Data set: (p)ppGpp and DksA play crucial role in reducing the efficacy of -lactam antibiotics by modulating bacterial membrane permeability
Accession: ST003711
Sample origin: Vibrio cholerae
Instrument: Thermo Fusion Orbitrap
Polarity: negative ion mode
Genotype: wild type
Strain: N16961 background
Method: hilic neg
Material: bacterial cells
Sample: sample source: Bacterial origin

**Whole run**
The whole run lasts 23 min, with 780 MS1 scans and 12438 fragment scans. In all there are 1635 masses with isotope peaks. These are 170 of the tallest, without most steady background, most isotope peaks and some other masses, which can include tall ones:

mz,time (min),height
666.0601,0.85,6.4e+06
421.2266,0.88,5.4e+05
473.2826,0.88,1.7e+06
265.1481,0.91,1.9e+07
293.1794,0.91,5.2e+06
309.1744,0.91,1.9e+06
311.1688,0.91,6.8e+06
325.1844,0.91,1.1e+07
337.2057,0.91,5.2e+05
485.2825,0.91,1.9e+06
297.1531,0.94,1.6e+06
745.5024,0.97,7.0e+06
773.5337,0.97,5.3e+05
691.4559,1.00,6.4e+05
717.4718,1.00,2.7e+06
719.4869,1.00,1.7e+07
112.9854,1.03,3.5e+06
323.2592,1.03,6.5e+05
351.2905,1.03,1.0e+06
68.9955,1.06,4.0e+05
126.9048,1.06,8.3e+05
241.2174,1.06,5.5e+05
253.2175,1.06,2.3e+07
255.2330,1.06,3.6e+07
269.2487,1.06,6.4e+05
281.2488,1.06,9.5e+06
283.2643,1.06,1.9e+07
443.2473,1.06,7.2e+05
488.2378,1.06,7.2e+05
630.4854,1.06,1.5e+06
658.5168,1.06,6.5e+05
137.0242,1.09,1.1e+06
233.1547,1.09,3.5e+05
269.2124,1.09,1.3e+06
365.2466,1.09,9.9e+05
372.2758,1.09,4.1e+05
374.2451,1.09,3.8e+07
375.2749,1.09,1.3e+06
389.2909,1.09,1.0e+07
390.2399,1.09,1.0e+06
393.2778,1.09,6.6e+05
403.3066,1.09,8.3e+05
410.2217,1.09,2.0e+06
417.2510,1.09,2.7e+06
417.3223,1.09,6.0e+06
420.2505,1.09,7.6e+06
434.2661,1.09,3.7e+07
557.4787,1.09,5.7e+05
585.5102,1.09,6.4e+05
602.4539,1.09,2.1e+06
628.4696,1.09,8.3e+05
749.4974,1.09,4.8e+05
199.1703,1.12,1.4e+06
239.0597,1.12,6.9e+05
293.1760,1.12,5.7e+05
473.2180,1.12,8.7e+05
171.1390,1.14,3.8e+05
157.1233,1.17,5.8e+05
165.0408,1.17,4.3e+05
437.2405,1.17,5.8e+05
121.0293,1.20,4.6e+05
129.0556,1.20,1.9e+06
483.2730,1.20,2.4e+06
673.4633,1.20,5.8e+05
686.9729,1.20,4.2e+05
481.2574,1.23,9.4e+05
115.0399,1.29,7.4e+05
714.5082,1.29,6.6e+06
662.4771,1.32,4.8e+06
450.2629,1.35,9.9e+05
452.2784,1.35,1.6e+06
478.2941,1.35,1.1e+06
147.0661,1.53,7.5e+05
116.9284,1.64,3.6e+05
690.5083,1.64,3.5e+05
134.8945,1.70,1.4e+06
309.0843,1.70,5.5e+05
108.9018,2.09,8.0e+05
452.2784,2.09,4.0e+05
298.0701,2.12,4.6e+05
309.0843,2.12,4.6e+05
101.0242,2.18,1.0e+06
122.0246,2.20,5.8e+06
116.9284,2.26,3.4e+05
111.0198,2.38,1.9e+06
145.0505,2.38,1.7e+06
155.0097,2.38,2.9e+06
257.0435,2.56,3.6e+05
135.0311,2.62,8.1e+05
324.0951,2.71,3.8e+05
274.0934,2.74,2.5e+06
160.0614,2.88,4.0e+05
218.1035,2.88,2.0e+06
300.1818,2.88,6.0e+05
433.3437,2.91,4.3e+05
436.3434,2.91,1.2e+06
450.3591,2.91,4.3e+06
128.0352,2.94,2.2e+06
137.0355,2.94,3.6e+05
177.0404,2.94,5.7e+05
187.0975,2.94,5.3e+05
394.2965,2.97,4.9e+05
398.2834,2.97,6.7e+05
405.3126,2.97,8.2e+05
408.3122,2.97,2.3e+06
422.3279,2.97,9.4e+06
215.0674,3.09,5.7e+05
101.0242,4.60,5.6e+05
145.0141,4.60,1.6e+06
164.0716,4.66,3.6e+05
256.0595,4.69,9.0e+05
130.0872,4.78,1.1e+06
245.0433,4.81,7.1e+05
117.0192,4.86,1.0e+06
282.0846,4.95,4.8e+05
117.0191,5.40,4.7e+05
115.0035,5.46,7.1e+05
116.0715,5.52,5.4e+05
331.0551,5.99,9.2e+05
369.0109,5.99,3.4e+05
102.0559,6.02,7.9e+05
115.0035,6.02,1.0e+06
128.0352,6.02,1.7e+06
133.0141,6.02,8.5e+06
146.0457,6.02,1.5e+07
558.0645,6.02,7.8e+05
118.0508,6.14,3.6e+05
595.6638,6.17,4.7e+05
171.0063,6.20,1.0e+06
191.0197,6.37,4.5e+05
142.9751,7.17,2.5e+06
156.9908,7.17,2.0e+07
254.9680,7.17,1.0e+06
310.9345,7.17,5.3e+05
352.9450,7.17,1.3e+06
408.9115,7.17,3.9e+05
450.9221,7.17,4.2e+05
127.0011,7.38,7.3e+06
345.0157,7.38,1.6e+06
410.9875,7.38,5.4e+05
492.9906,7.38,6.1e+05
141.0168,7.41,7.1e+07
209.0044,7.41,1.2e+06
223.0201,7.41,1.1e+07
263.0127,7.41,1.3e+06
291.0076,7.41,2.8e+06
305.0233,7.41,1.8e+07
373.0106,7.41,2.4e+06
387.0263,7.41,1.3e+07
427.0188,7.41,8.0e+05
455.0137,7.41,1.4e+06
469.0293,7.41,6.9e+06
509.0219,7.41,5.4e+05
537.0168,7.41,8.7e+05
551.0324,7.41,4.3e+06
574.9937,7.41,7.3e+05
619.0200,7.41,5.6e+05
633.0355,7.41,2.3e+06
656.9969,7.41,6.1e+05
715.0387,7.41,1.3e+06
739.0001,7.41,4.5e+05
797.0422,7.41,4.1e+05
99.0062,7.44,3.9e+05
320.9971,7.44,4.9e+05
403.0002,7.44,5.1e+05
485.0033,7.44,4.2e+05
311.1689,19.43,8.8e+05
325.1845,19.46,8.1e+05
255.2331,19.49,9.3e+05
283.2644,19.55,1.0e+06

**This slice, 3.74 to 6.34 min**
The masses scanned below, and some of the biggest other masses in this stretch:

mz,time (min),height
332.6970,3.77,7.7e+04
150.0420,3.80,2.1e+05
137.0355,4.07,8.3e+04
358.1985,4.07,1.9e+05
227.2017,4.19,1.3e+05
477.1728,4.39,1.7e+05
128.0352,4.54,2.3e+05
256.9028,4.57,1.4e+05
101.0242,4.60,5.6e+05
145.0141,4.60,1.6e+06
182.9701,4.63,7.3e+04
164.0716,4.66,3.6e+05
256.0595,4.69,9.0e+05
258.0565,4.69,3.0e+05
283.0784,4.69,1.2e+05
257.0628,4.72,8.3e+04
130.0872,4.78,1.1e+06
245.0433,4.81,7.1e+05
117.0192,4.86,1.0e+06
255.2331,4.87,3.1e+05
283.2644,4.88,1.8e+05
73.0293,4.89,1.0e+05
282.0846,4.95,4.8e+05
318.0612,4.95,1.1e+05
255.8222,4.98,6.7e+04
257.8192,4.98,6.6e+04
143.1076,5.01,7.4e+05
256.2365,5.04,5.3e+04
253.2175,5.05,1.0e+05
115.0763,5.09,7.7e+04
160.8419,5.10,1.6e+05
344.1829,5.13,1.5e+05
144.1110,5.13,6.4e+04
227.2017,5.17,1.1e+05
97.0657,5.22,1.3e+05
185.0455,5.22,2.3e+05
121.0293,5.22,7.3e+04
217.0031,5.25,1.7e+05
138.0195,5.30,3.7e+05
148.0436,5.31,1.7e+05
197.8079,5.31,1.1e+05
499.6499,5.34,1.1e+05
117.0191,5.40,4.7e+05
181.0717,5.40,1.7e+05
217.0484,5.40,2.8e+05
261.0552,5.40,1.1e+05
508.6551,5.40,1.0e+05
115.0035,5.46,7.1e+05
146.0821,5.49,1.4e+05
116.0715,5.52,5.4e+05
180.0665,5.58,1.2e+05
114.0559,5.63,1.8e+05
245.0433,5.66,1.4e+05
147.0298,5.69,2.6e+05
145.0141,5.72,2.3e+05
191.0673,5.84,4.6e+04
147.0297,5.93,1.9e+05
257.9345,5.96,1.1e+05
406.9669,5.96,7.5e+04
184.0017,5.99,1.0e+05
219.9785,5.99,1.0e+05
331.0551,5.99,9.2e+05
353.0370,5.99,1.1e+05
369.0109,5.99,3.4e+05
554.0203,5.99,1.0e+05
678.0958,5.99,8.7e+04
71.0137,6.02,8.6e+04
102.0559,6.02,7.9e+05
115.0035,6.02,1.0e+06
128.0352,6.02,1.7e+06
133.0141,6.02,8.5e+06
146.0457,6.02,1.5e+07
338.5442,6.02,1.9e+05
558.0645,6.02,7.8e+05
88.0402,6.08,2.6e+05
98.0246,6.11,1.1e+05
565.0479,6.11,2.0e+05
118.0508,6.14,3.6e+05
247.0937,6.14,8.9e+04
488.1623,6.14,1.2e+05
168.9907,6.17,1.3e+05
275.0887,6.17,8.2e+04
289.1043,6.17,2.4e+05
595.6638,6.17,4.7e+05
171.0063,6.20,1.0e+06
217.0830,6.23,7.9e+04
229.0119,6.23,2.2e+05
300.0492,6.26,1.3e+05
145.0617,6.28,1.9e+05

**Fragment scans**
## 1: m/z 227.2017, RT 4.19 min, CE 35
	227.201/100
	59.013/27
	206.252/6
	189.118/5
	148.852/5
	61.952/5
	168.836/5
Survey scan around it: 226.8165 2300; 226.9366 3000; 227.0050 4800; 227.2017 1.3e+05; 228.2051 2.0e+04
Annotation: Ion formula C14H27O2-; adduct and structure open. May be an in-source fragment.
Peaks:
  59.013: C2H3O2-
  227.201: precursor

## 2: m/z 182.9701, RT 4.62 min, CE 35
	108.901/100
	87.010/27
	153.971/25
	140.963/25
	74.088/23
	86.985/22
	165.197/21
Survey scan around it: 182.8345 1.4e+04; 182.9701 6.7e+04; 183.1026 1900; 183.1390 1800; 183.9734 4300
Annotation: Reads as inorganic or metal-containing ion.

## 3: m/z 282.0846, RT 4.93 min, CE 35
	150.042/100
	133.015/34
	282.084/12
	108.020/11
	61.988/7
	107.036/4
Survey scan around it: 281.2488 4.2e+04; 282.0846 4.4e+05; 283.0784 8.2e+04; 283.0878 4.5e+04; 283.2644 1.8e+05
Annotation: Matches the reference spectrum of Guanosine. Formula C10H13N5O5, ion [M-H]-, structure Nc1nc(=O)c2ncn(C3OC(CO)C(O)C3O)c2[nH]1.
Peaks:
  107.036: C4H3N4-
  108.020: C4H2N3O-
  150.042: C5H4N5O- (*n1cnc2c(=O)nc(N)[nH]c21)
  282.084: precursor

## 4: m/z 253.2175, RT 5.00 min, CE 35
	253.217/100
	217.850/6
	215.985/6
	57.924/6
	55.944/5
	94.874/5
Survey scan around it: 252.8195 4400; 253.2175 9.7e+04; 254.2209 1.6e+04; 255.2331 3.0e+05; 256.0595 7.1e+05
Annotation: Best ion formula, uncertain: C16H29O2-.

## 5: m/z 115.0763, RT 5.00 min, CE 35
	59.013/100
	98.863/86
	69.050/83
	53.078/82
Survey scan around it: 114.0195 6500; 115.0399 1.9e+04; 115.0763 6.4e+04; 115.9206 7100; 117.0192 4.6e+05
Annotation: Ion formula C6H11O2-; adduct and structure open. A better scan would help confirm this. Much of the strong signal is not assigned to this ion.

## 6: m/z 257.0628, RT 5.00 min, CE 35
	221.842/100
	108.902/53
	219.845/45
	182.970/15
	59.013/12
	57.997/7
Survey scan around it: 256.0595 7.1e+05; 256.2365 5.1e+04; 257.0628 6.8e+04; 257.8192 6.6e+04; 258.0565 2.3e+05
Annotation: Reads as inorganic or metal-containing ion.

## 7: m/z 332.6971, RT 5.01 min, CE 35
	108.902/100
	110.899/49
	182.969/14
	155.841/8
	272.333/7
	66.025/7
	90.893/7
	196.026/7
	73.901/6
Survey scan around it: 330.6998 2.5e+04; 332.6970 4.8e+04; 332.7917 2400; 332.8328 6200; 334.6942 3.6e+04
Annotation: Reads as inorganic or metal-containing ion. A better scan would help confirm this.

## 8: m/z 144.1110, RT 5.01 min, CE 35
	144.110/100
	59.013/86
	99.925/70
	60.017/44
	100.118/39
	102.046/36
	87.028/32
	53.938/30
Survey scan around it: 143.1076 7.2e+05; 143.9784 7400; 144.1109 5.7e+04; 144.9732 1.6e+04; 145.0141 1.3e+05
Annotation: Best ion formula, uncertain: C8H15O2-. What was isolated is the M+1 isotope of that ion.

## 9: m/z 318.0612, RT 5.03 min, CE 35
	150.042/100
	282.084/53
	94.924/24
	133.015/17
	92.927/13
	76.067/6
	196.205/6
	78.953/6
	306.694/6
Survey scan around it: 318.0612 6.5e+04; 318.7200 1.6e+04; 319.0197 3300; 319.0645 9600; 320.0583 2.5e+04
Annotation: Appears at about the same time as scan 3, and together they fit one molecule, C10H13N5O5, as [M-H]- there and [M+Cl]- here. [M+Cl]- of C10H13N5O5, probably Guanosine, Nc1nc2c(ncn2C2OC(CO)C(O)C2O)c(=O)[nH]1. Class: Purine nucleosides.
Structure candidates for C10H13N5O5 [M+Cl]-, most likely first:
  Guanosine, Nc1nc2c(ncn2C2OC(CO)C(O)C2O)c(=O)[nH]1 (0.85)
  none of these (0.15)
Peaks:
  150.042: C5H4N5O- (*n1cnc2c(=O)[nH]c(N)nc21)
  282.084: C10H12N5O5-

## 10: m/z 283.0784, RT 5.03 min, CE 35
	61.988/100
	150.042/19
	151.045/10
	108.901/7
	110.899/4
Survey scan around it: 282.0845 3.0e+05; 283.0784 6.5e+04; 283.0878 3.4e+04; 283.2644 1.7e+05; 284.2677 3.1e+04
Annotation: Candidate ion formulas, none certain: C8H15N2O9- 0.42. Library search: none. The spectrum may be mixed.

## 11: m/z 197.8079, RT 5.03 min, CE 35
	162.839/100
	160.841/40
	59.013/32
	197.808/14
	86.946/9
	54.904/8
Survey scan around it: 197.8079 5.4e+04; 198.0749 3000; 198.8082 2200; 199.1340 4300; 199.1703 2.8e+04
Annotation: Reads as inorganic or metal-containing ion.

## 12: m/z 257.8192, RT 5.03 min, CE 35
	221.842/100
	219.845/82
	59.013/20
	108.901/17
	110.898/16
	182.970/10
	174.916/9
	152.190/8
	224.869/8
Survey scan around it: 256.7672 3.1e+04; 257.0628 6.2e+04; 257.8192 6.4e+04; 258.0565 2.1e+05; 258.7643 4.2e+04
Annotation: Reads as inorganic or metal-containing ion. The spectrum may be mixed.

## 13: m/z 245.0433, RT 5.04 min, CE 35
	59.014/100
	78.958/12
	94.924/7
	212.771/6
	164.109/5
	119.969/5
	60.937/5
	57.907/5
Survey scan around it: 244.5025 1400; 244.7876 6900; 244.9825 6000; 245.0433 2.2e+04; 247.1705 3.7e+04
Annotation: [M-H]- of C6H15O8P; best candidate, uncertain: glycero-3-phospho-(1'-glycerol), O=P(O)(OCC(O)CO)OCC(O)CO. A better scan would help confirm this.
Structure candidates for C6H15O8P [M-H]-, most likely first:
  glycero-3-phospho-(1'-glycerol), O=P(O)(OCC(O)CO)OCC(O)CO (0.53)
  none of these (0.47)
Peaks:
  59.014: C2H3O2-
  78.958: O3P-

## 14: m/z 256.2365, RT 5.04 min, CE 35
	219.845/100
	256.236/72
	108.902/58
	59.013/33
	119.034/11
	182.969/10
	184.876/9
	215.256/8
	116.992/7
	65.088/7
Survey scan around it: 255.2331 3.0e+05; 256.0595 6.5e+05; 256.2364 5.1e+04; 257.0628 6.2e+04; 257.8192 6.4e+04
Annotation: Ion formula C16H31O2-; adduct and structure open. What was isolated is the M+1 isotope of that ion. The spectrum may be mixed.

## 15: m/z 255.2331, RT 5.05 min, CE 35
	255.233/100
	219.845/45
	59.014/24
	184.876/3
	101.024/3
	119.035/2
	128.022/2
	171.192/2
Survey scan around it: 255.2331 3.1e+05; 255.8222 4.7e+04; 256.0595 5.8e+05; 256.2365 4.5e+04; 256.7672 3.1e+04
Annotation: Ion C16H31O2-, likely [M-H]- of C16H32O2; structure open.

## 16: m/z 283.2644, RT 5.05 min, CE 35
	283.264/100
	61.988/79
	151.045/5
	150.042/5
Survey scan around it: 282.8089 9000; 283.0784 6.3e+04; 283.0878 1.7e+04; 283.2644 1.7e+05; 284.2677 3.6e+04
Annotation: Ion formula C18H35O2-; adduct and structure open.

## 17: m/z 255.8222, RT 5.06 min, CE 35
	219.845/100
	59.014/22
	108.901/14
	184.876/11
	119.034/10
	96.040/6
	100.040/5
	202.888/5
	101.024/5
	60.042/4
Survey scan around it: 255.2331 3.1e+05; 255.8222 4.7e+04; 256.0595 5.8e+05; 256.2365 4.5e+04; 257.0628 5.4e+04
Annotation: Reads as inorganic or metal-containing ion. A better scan would help confirm this. The spectrum may be mixed.

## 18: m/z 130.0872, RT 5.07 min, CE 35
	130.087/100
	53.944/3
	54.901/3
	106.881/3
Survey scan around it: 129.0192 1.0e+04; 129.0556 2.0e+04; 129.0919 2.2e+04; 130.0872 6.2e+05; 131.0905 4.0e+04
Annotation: Best ion formula, uncertain: C6H12NO2-. A better scan would help confirm this.

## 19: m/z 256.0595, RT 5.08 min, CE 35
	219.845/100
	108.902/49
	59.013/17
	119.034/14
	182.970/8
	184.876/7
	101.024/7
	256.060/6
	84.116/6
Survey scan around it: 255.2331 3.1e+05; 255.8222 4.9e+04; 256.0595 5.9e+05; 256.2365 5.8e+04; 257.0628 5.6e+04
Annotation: Best ion formula, uncertain: C8H15ClNO6-. This ion alone may not settle the call.

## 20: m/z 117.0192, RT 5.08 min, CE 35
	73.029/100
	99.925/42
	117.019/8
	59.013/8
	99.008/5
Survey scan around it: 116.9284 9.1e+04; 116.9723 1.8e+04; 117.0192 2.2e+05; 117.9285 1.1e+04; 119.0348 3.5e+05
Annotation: [M-H]- of C4H6O4, probably Succinic acid, O=C(O)CCC(=O)O.
Structure candidates for C4H6O4 [M-H]-, most likely first:
  Succinic acid, O=C(O)CCC(=O)O (0.75)
  none of these (0.25)
Peaks:
  59.013: C2H3O2- acetate or sugar cross-ring ion
  73.029: C3H5O2-
  99.008: C4H3O3-
  117.019: precursor

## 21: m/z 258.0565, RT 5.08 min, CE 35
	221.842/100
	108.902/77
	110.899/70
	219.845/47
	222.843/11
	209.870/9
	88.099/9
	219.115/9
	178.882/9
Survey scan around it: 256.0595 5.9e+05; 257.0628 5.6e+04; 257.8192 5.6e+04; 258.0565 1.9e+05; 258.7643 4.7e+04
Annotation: Reads as inorganic or metal-containing ion.

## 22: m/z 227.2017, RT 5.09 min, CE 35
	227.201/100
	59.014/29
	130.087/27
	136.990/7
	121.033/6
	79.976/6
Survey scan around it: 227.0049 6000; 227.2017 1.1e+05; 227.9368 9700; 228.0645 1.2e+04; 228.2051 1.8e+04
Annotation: Ion C14H27O2-, likely [M-H]- of C14H28O2; structure open.

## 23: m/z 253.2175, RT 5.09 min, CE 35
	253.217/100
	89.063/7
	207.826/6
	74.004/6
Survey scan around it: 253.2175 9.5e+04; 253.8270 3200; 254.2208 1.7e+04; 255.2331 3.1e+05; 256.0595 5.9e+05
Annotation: Best ion formula, uncertain: C16H29O2-.

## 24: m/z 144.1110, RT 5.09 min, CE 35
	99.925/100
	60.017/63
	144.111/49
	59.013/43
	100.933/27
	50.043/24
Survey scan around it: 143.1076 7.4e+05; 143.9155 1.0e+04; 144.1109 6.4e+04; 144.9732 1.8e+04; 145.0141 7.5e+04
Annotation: Best ion formula, uncertain: C8H15O2-. What was isolated is the M+1 isotope of that ion.

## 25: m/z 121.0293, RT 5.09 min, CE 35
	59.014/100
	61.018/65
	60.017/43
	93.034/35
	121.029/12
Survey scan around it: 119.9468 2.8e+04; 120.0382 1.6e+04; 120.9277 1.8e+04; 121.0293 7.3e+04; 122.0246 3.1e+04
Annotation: Ion C7H5O2-, likely [M-H]- of C7H6O2; structure open.

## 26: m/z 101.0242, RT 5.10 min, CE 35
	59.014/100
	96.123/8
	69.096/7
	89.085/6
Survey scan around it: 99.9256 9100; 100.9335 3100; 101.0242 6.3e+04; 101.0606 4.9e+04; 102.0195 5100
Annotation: Best ion formula, uncertain: C4H5O3-.
Peaks:
  59.014: C2H3O2-

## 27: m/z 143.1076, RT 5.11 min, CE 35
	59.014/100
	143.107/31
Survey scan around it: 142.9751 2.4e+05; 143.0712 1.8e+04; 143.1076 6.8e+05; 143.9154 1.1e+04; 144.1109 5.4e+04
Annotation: Ion C8H15O2-, likely [M-H]- of C8H16O2; structure open.
Structure candidates for C8H16O2 [M-H]-, most likely first:
  Hexyl acetate, CCCCCCOC(C)=O (0.25)
  none of these (0.75)
Peaks:
  59.014: C2H3O2-
  143.107: precursor

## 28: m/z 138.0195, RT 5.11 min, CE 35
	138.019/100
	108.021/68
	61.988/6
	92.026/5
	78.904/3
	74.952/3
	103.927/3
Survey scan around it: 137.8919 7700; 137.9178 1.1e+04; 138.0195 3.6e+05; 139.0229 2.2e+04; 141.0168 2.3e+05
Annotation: Ion C6H4NO3-, likely [M-H]- of C6H5NO3; structure open.

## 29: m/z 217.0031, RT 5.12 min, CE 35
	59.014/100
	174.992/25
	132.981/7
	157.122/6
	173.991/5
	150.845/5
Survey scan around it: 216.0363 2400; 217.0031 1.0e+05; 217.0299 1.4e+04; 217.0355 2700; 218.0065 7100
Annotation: Precursor loses C2H2O to 174.992. No confident formula. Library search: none.

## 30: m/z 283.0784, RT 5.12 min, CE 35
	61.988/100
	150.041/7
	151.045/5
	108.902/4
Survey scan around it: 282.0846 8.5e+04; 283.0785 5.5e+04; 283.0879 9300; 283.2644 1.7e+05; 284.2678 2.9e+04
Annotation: Candidate ion formulas, none certain: C8H15N2O9- 0.56. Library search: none. The spectrum may be mixed.

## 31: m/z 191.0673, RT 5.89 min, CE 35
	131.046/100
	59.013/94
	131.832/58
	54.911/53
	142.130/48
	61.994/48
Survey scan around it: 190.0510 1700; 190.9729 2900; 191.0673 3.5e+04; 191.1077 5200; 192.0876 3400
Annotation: Best ion formula, uncertain: C6H11N2O5-. Much of the strong signal is not assigned to this ion.

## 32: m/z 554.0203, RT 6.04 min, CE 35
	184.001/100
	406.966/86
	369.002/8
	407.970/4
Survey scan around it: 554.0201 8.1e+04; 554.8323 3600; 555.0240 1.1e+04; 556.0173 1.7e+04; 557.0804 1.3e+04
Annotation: Candidate ion formulas, none certain: C24H17BrN3O8- 0.08. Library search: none.

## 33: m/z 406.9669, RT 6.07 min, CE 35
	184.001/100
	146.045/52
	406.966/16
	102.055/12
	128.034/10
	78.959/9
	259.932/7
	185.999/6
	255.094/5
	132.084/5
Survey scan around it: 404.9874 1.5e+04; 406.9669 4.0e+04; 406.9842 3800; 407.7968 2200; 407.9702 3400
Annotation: No confident formula. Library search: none.

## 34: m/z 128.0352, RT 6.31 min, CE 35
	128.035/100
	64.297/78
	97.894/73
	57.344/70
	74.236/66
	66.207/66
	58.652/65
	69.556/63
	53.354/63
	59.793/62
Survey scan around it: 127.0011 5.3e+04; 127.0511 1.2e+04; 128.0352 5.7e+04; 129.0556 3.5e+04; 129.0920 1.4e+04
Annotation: Ion formula C5H6NO3-; adduct and structure open. A better scan would help confirm this. Much of the strong signal is not assigned to this ion.

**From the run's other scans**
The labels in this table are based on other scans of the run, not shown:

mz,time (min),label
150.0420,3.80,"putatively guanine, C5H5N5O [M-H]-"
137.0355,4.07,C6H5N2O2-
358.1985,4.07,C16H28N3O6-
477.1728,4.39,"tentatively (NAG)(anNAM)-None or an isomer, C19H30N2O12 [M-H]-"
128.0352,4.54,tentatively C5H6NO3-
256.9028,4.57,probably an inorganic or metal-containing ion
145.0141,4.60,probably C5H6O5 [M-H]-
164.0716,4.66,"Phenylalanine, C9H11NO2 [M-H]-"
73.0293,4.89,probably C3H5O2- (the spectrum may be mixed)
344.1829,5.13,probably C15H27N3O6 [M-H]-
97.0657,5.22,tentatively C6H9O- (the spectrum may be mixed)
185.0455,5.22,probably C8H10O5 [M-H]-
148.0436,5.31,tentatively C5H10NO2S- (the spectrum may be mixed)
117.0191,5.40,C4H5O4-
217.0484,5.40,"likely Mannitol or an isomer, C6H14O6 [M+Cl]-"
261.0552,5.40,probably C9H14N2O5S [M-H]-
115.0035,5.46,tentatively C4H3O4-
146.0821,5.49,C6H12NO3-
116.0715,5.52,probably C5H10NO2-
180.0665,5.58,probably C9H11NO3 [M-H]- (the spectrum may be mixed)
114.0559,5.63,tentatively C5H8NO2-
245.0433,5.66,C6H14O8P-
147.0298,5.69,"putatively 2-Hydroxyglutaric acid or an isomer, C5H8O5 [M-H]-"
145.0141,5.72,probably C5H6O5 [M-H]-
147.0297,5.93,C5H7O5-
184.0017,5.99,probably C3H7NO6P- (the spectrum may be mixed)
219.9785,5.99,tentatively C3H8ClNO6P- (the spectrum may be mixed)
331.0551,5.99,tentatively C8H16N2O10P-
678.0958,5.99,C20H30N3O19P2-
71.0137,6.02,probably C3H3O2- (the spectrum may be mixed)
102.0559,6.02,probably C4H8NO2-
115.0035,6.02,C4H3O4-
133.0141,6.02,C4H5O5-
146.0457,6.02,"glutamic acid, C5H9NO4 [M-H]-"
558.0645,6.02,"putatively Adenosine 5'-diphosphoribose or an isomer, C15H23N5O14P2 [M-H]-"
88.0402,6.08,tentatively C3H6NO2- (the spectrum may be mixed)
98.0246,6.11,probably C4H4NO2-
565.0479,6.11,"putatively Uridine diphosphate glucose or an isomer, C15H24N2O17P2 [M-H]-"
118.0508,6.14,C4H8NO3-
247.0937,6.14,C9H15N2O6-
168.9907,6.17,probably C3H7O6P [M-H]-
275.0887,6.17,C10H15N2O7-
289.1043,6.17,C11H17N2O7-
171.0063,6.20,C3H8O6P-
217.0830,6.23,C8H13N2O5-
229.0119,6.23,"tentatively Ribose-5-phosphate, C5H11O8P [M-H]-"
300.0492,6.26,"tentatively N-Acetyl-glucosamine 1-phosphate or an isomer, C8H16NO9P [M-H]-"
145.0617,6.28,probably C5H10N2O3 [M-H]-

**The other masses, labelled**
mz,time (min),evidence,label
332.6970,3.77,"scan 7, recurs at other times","probably an inorganic or metal-containing ion (perhaps background, or a peak's tail)"
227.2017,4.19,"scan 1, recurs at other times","C14H27O2- (perhaps background, or a peak's tail)"
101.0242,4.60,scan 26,tentatively C4H5O3-
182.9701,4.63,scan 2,probably an inorganic or metal-containing ion
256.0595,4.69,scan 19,tentatively C8H15ClNO6-
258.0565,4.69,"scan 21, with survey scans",probably an isotope peak of 256.0595
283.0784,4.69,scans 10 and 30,unknown
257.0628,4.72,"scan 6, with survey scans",probably an isotope peak of 256.0595
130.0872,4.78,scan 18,tentatively C6H12NO2-
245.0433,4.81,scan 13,"tentatively glycero-3-phospho-(1'-glycerol), C6H15O8P [M-H]-"
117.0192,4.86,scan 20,"likely Succinic acid, C4H6O4 [M-H]-"
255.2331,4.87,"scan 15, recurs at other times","probably C16H32O2 [M-H]- (perhaps background, or a peak's tail)"
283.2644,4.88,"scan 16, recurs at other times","probably C18H35O2- (perhaps background, or a peak's tail)"
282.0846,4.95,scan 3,"putatively Guanosine, C10H13N5O5 [M-H]-"
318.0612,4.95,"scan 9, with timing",probably [M+Cl]- of the molecule that gives 282.0846 (putatively Guanosine)
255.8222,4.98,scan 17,probably an inorganic or metal-containing ion
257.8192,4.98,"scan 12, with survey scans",probably an isotope peak of 255.8222
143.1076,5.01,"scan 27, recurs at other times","probably C8H16O2 [M-H]- (perhaps background, or a peak's tail)"
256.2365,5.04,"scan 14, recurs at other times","perhaps an isotope peak of C16H31O2- (perhaps background, or a peak's tail)"
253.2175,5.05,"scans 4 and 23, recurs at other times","tentatively C16H29O2- (perhaps background, or a peak's tail)"
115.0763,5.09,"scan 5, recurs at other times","probably C6H11O2- (the spectrum may be mixed) (perhaps background, or a peak's tail)"
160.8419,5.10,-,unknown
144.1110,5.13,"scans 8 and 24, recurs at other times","perhaps an isotope peak of C8H15O2- (perhaps background, or a peak's tail)"
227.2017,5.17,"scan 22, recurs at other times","probably C14H28O2 [M-H]- (perhaps background, or a peak's tail)"
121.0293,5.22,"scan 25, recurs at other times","probably C7H6O2 [M-H]- (perhaps background, or a peak's tail)"
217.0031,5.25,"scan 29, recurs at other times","unknown (perhaps background, or a peak's tail)"
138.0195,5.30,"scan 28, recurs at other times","probably C6H5NO3 [M-H]- (perhaps background, or a peak's tail)"
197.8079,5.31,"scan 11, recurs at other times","probably an inorganic or metal-containing ion (perhaps background, or a peak's tail)"
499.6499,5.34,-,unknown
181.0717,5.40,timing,probably [M-H]- of the molecule that gives 217.0484 (likely Mannitol or an isomer)
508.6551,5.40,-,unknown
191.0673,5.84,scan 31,tentatively C6H11N2O5- (the spectrum may be mixed)
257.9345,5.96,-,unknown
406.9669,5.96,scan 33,unknown
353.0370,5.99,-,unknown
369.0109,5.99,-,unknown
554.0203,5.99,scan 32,unknown
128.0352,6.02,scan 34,probably C5H6NO3- (the spectrum may be mixed)
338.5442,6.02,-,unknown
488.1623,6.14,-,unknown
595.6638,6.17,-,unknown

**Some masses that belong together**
- At 4.95 min, 2 masses probably come from one molecule, putatively Guanosine (C10H13N5O5): 282.0846 [M-H]- and 318.0612 [M+Cl]-.
- At 5.40 min, 2 masses probably come from one molecule, likely Mannitol or an isomer (C6H14O6): 217.0484 [M+Cl]- and 181.0717 [M-H]-.